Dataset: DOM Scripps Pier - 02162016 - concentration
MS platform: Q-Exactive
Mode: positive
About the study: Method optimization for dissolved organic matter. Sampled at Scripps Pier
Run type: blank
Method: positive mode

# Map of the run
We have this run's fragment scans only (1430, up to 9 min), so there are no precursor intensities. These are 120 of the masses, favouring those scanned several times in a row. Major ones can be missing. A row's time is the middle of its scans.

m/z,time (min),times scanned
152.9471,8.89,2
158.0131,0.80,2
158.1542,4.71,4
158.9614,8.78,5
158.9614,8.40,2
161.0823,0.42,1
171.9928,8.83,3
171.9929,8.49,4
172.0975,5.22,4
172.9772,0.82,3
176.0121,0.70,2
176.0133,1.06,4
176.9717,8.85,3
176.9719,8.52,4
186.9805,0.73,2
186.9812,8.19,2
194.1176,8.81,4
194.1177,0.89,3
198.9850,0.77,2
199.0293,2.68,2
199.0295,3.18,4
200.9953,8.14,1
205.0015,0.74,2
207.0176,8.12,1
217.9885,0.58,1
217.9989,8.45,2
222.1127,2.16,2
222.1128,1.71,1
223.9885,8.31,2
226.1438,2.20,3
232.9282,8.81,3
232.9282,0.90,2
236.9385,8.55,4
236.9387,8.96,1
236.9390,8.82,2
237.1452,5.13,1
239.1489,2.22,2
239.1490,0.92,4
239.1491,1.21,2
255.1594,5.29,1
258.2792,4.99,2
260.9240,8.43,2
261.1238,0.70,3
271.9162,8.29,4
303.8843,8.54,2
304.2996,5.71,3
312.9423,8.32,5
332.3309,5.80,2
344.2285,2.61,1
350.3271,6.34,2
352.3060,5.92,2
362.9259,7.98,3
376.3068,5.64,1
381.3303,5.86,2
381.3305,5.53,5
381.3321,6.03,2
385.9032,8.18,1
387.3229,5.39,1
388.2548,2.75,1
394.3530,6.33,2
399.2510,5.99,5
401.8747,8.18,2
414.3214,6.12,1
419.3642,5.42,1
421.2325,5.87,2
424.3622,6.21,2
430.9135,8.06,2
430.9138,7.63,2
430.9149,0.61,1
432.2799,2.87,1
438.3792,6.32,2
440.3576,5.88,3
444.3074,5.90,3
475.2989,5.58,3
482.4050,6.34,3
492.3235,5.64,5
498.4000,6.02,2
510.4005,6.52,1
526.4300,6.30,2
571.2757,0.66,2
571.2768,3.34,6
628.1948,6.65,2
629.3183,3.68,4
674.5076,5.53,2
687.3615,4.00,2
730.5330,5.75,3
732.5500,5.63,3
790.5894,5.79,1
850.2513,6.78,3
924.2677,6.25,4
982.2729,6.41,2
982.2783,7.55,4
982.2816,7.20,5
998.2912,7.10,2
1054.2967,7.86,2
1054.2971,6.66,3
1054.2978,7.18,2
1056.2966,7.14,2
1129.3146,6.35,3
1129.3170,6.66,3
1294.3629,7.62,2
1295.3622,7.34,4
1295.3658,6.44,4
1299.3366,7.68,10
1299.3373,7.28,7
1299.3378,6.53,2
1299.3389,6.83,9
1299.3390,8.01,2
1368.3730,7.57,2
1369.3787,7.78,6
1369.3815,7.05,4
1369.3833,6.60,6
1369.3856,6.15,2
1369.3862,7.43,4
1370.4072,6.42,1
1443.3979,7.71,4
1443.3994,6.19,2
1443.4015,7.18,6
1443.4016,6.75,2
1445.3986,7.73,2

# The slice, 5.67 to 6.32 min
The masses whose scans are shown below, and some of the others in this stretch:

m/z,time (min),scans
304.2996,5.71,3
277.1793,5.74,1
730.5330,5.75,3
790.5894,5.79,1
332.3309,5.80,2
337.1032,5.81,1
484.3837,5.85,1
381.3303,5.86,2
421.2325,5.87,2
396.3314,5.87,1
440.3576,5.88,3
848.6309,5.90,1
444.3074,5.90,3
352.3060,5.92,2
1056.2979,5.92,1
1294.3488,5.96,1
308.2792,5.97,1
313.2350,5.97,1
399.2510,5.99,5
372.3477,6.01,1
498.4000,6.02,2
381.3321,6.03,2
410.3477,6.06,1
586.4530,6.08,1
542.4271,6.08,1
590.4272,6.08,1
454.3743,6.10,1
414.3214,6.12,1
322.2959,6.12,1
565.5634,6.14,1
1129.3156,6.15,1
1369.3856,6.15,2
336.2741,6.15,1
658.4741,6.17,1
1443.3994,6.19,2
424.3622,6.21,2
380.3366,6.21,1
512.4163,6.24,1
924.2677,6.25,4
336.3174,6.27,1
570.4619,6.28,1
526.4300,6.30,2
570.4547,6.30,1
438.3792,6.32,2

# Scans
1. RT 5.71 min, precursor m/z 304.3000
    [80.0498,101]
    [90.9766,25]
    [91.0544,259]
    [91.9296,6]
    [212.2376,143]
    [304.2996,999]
The ion is C21H38N+.
Peaks: 80.0498 C5H6N+; 91.0544 C7H7+; 212.2376 C14H30N+; 304.2996 C21H38N+ (precursor)

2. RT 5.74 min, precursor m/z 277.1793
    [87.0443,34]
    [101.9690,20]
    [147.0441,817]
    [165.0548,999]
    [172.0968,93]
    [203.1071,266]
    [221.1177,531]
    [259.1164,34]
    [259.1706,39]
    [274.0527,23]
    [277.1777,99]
Ion formula probably C17H25O3+. Likely class: Cinnamic acids and derivatives.
Peaks: 147.0441 C9H7O2+; 165.0548 C9H9O3+; 203.1071 C13H15O2+; 221.1177 C13H17O3+; 277.1777 C17H25O3+ (precursor)

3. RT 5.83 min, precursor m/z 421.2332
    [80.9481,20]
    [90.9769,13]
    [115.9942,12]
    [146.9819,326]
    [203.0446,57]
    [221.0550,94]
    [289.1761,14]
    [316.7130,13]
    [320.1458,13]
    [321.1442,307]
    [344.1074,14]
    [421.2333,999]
C18H39NaO7P+; most likely C18H39O7P as [M+Na]+. No structure assigned.
Peaks: 146.9819 C2H5NaO4P+; 203.0446 C6H13NaO4P+; 221.0550 C6H15NaO5P+; 321.1442 C12H27NaO6P+; 421.2333 C18H39NaO7P+ (precursor)
Candidates for C18H39O7P [M+Na]+, with the chance of each: Tri(butoxyethyl)phosphate, CCCCOCCOP(=O)(OCCOCCCC)OCCOCCCC, p=0.17; none of these, p=0.83

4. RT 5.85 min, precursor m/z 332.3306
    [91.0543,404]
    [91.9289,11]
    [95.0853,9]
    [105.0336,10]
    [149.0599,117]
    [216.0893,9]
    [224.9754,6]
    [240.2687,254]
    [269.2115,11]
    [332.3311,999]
The ion is C23H42N+.
Peaks: 91.0543 C7H7+; 240.2687 C16H34N+; 332.3311 C23H42N+ (precursor)

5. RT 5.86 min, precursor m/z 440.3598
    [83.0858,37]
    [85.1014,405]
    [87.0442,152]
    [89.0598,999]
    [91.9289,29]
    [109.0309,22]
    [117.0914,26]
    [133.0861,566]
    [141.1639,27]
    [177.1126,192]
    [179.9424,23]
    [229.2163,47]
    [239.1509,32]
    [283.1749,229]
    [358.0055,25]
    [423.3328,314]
C22H50NO7+; most likely C22H46O7 as [M+NH4]+. No structure assigned.
Peaks: 85.1014 C6H13+; 87.0442 C4H7O2+; 89.0598 C4H9O2+; 133.0861 C6H13O3+; 177.1126 C8H17O4+; 229.2163 C14H29O2+; 283.1749 C12H27O7+; 423.3328 C22H47O7+
Candidates for C22H46O7 [M+NH4]+, with the chance of each: CCCCCCCCCCOCCOCCOCCOCCOCCOCCO, p=0.45; CC(C)CCCCCCCOCCOCCOCCOCCOCCOCCO, p=0.06; none of these, p=0.49

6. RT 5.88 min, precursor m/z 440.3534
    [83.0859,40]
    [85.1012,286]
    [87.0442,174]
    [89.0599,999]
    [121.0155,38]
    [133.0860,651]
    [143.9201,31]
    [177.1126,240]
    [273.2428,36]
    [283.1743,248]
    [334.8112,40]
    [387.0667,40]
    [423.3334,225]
No annotation.

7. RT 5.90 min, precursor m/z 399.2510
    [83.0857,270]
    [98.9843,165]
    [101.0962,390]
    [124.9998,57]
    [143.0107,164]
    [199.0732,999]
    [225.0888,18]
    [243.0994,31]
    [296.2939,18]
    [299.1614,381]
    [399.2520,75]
Tri(butoxyethyl)phosphate, C18H39O7P, [M+H]+, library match (level 2). SMILES CCCCOCCOP(=O)(OCCOCCCC)OCCOCCCC.
Peaks: 83.0857 C6H11+; 98.9843 H4O4P+; 101.0962 C6H13O+ from *CCOCCCC; 124.9998 C2H6O4P+; 143.0107 C2H8O5P+; 199.0732 C6H16O5P+; 225.0888 C8H18O5P+; 243.0994 C8H20O6P+; 299.1614 C12H28O6P+ from *OP(=O)(OCCOCCCC)OCCOCCCC; 399.2520 C18H40O7P+ (precursor)

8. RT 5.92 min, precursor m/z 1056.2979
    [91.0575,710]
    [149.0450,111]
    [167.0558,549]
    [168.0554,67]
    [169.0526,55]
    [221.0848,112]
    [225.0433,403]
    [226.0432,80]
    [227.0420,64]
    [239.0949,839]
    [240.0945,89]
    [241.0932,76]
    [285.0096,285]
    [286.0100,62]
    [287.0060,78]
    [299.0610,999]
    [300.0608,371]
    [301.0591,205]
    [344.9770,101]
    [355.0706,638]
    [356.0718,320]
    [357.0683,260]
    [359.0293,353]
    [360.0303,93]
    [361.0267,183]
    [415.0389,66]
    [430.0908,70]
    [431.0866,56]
Reads as siloxane background ion.

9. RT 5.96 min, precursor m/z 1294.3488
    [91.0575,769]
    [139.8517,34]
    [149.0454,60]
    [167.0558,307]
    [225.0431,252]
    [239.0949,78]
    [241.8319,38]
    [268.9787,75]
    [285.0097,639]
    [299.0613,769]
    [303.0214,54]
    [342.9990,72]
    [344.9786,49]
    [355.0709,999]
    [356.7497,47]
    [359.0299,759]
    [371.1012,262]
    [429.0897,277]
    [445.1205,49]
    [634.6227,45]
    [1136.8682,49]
Reads as siloxane background ion.

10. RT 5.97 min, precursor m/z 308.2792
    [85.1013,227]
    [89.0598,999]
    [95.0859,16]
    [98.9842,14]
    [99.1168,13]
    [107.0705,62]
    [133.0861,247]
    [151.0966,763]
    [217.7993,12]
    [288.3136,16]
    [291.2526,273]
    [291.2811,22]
[M+NH4]+ of C16H34O4; a weak lead is 2-[2-(2-decoxyethoxy)ethoxy]ethanol, CCCCCCCCCCOCCOCCOCCO or something close to it.
Peaks: 85.1013 C6H13+; 107.0705 C4H11O3+; 151.0966 C6H15O4+; 291.2526 C16H35O4+

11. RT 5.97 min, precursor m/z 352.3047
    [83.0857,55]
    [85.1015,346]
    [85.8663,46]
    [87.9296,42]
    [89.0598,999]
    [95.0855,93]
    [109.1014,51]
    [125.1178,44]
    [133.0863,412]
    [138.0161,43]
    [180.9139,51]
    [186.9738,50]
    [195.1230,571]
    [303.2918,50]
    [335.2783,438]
C18H42NO5+; most likely C18H38O5 as [M+NH4]+. No structure assigned.
Peaks: 83.0857 C6H11+; 85.1015 C6H13+; 95.0855 C7H11+; 109.1014 C8H13+; 195.1230 C8H19O5+; 335.2783 C18H39O5+
Candidates for C18H38O5 [M+NH4]+, with the chance of each: 2-[2-[2-(2-decoxyethoxy)ethoxy]ethoxy]ethanol, CCCCCCCCCCOCCOCCOCCOCCO, p=0.37; 2-[2-[2-[2-(8-methylnonoxy)ethoxy]ethoxy]ethoxy]ethanol, CC(C)CCCCCCCOCCOCCOCCOCCO, p=0.05; none of these, p=0.58

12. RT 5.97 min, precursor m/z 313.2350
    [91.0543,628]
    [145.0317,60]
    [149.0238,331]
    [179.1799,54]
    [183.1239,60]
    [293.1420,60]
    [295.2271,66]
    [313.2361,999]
Elutes with scan 10, and the two masses fit one molecule, C16H34O4, as [M+NH4]+ there and [M+Na]+ here. [M+Na]+ of C16H34O4; a weak lead is 2-[2-(2-decoxyethoxy)ethoxy]ethanol, CCCCCCCCCCOCCOCCOCCO or something close to it. Likely class: Organooxygen compounds. Another ion of the same compound would help confirm this.
Peaks: 91.0543 C7H7+; 179.1799 C13H23+; 313.2361 C16H34NaO4+ (precursor)

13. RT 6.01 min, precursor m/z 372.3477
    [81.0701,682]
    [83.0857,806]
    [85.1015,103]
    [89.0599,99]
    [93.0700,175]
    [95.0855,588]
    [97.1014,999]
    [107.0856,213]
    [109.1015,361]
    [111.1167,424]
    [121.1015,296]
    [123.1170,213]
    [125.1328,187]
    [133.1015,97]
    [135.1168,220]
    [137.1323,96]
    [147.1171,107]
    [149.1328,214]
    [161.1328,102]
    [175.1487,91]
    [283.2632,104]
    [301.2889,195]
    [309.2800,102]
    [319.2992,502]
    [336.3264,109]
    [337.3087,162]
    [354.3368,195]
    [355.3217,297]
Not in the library, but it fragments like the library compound (NCCCCCCCCCCCCCCCC(=O)C1CCCCC1) offset by +34.0055 = +H2O2. Likely C22H45NO3, observed as [M+H]+. The formula is firmer than the structure.
Peaks: 81.0701 C6H9+; 83.0857 C6H11+; 85.1015 C6H13+; 93.0700 C7H9+; 95.0855 C7H11+; 97.1014 C7H13+; 107.0856 C8H11+; 109.1015 C8H13+; 111.1167 C8H15+; 121.1015 C9H13+; 123.1170 C9H15+; 125.1328 C9H17+; 135.1168 C10H15+; 149.1328 C11H17+; 337.3087 C22H41O2+; 355.3217 C22H43O3+

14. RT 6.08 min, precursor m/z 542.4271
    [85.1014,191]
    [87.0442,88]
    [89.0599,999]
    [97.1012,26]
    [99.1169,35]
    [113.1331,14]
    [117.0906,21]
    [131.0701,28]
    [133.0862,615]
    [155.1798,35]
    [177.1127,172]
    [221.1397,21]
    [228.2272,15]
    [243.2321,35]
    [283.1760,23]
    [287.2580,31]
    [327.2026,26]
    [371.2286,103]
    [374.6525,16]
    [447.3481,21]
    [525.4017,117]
Level 3: related to the [M+NH4]+ ion of Polidocanol, CCCCCCCCCCCCOCCOCCOCCOCCOCCOCCOCCOCCOCCO, with -C3H6O (-58.0419 Da). Ion C27H60NO9+, neutral C27H56O9. The link is tentative.
Peaks: 85.1014 C6H13+; 87.0442 C4H7O2+; 89.0599 C4H9O2+; 97.1012 C7H13+; 99.1169 C7H15+; 113.1331 C8H17+; 117.0906 C6H13O2+; 131.0701 C6H11O3+; 133.0862 C6H13O3+; 155.1798 C11H23+; 177.1127 C8H17O4+; 221.1397 C10H21O5+; 243.2321 C15H31O2+; 283.1760 C12H27O7+; 327.2026 C14H31O8+; 371.2286 C16H35O9+; 525.4017 C27H57O9+

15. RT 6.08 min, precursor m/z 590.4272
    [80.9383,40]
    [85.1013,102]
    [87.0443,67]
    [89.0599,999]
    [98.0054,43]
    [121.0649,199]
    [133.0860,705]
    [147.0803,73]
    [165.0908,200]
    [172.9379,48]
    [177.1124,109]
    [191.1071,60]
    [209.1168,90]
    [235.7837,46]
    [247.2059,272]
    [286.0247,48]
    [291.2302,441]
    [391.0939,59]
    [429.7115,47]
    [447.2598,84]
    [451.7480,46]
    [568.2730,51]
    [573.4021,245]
[M+NH4]+ of C31H56O9; a weak lead is CCCCCCCCCc1ccc(OCCOCCOCCOCCOCCOCCOCCOCCO)cc1 or something close to it.
Peaks: 85.1013 C6H13+; 87.0443 C4H7O2+; 121.0649 C8H9O+; 147.0803 C10H11O+; 165.0908 C10H13O2+; 191.1071 C12H15O2+; 209.1168 C12H17O3+; 247.2059 C17H27O+; 447.2598 C22H39O9+; 573.4021 C31H57O9+
Candidates for C31H56O9 [M+NH4]+, with the chance of each: CCCCCCCCCc1ccc(OCCOCCOCCOCCOCCOCCOCCOCCO)cc1, p=0.30; CCCCCCC(C)(C)c1ccc(OCCOCCOCCOCCOCCOCCOCCOCCO)cc1, p=0.20; none of these, p=0.50

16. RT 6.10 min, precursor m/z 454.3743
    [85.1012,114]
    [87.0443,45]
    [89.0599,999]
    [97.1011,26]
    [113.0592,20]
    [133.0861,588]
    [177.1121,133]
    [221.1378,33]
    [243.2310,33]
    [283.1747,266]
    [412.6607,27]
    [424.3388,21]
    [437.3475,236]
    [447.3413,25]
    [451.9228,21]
[M+NH4]+ of C23H48O7; a weak lead is CCCCCCCCCCCOCCOCCOCCOCCOCCOCCO or something close to it.
Peaks: 85.1012 C6H13+; 87.0443 C4H7O2+; 89.0599 C4H9O2+; 133.0861 C6H13O3+; 177.1121 C8H17O4+; 283.1747 C12H27O7+; 437.3475 C23H49O7+

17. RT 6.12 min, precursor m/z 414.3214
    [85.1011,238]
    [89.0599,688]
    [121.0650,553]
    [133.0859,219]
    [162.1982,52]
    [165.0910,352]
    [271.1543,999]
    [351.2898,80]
C23H44NO5+; most likely C23H40O5 as [M+NH4]+. No structure assigned.
Peaks: 85.1011 C6H13+; 121.0650 C8H9O+; 165.0910 C10H13O2+; 271.1543 C14H23O5+; 351.2898 C22H39O3+

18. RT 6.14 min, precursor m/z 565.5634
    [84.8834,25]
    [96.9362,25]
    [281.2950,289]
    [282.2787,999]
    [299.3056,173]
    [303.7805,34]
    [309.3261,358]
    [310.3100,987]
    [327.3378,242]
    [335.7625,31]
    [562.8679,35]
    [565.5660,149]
[M+H]+ of C36H72N2O2; probably N-[2-(hexadecanoylamino)ethyl]octadecanamide, CCCCCCCCCCCCCCCCCC(=O)NCCNC(=O)CCCCCCCCCCCCCCC or a near isomer.
Peaks: 281.2950 C18H37N2+; 282.2787 C18H36NO+; 299.3056 C18H39N2O+; 309.3261 C20H41N2+; 310.3100 C20H40NO+; 327.3378 C20H43N2O+; 565.5660 C36H73N2O2+ (precursor)

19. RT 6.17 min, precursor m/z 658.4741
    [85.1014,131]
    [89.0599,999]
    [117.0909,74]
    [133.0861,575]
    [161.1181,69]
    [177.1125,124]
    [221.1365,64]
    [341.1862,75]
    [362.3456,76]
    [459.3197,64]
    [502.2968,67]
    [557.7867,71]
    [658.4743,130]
C32H68NO12+; most likely C32H64O12 as [M+NH4]+. No structure assigned. Likely class: Carboxylic acids and derivatives.
Peaks: 85.1014 C6H13+; 89.0599 C4H9O2+; 117.0909 C6H13O2+; 133.0861 C6H13O3+; 161.1181 C8H17O3+; 177.1125 C8H17O4+; 658.4743 C32H68NO12+ (precursor)
Candidates for C32H64O12 [M+NH4]+, with the chance of each: CCCCCCCCCCCC(=O)OCCOCCOCCOCCOCCOCCOCCOCCOCCOCCO, p=0.06; CCCCCCCCCCOCCOCCOCCOCCOCCOCCOCCOCCOCCOCCOC(C)=O, p=0.05; CCCCCCCCCCCCOCCOCCOCCOCCOCCOCCOCCOCCOCCOCC(=O)O, p=0.04; CCCCCCCCCCCOCCOCCOCCOCCOCCOCCOCCOCCOCCOCCC(=O)O (in silico), p=0.03; none of these, p=0.82

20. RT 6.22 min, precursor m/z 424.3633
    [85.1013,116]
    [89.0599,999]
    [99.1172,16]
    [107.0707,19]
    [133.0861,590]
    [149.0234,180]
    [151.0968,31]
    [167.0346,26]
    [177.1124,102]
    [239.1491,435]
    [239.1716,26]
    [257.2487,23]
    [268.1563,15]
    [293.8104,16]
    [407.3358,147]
[M+NH4]+ of C22H46O6; probably Laureth-5, CCCCCCCCCCCCOCCOCCOCCOCCOCCO or a near isomer.
Peaks: 85.1013 C6H13+; 239.1491 C10H23O6+; 407.3358 C22H47O6+

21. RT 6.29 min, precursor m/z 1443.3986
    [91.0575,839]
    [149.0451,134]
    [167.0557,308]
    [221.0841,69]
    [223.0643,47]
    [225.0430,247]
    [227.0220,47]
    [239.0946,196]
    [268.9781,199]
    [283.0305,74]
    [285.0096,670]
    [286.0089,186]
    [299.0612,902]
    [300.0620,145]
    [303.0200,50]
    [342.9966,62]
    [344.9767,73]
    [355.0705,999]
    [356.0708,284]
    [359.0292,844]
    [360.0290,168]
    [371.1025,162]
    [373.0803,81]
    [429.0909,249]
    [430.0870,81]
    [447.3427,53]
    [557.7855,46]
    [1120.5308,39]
Reads as siloxane background ion.

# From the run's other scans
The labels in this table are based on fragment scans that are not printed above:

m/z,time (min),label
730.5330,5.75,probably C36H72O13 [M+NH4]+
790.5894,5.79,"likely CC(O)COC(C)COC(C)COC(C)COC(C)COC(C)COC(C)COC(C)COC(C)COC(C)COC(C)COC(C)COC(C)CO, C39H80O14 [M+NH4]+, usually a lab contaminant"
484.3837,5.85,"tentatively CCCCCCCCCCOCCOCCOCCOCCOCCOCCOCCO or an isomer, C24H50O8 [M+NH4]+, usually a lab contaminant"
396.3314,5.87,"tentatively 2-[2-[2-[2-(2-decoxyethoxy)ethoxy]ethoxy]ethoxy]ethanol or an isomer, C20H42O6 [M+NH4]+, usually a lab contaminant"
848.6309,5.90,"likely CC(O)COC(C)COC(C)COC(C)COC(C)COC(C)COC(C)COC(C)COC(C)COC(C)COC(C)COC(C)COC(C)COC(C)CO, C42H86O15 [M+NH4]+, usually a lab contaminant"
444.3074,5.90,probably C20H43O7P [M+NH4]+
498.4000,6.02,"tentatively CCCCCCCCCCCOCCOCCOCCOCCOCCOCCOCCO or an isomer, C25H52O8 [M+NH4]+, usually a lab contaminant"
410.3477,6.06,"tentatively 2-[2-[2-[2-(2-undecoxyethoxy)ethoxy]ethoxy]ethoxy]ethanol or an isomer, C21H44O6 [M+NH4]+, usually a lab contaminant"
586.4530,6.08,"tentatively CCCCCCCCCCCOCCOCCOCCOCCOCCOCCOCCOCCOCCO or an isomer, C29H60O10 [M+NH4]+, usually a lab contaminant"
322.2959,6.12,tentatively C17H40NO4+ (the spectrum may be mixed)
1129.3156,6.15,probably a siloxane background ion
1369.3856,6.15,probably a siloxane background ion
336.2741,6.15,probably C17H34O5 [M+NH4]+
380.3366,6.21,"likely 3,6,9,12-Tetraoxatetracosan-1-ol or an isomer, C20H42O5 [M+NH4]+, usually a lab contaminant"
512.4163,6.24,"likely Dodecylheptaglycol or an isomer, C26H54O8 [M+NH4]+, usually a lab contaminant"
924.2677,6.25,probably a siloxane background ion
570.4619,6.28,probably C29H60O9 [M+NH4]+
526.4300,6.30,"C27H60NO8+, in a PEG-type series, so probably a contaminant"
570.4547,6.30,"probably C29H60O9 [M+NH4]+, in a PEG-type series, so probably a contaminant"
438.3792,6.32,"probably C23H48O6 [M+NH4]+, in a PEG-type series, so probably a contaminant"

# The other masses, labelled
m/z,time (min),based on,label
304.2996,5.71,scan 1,C21H38N+
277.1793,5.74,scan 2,tentatively C17H25O3+
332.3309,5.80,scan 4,C23H42N+
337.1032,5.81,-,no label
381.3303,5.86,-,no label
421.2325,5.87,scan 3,probably C18H39O7P [M+Na]+
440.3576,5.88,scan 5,"probably C22H46O7 [M+NH4]+, in a PEG-type series, so probably a contaminant"
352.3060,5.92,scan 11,"probably C18H38O5 [M+NH4]+, in a PEG-type series, so probably a contaminant"
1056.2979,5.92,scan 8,probably a siloxane background ion
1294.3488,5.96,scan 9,probably a siloxane background ion
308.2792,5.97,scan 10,"tentatively 2-[2-(2-decoxyethoxy)ethoxy]ethanol or an isomer, C16H34O4 [M+NH4]+, usually a lab contaminant"
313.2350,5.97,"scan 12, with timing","probably [M+Na]+ of the molecule that gives 308.2792 (tentatively 2-[2-(2-decoxyethoxy)ethoxy]ethanol or an isomer), usually a lab contaminant"
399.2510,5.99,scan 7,"putatively Tri(butoxyethyl)phosphate, C18H39O7P [M+H]+, usually a lab contaminant"
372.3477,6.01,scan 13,probably C22H45NO3 [M+H]+
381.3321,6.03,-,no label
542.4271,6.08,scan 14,"probably C27H56O9 [M+NH4]+, in a PEG-type series, so probably a contaminant"
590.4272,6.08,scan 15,"tentatively CCCCCCCCCc1ccc(OCCOCCOCCOCCOCCOCCOCCOCCO)cc1 or an isomer, C31H56O9 [M+NH4]+, usually a lab contaminant"
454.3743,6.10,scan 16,"tentatively CCCCCCCCCCCOCCOCCOCCOCCOCCOCCO or an isomer, C23H48O7 [M+NH4]+, usually a lab contaminant"
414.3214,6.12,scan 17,probably C23H40O5 [M+NH4]+
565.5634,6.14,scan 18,"likely N-[2-(hexadecanoylamino)ethyl]octadecanamide or an isomer, C36H72N2O2 [M+H]+, usually a lab contaminant"
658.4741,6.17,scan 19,probably C32H64O12 [M+NH4]+
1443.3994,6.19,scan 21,probably a siloxane background ion
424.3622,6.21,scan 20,"likely Laureth-5 or an isomer, C22H46O6 [M+NH4]+, usually a lab contaminant"
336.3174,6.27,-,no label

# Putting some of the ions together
- At 5.97 min, 2 masses probably come from one molecule, tentatively 2-[2-(2-decoxyethoxy)ethoxy]ethanol or an isomer (C16H34O4), usually a lab contaminant: 308.2792 [M+NH4]+ and 313.2350 [M+Na]+.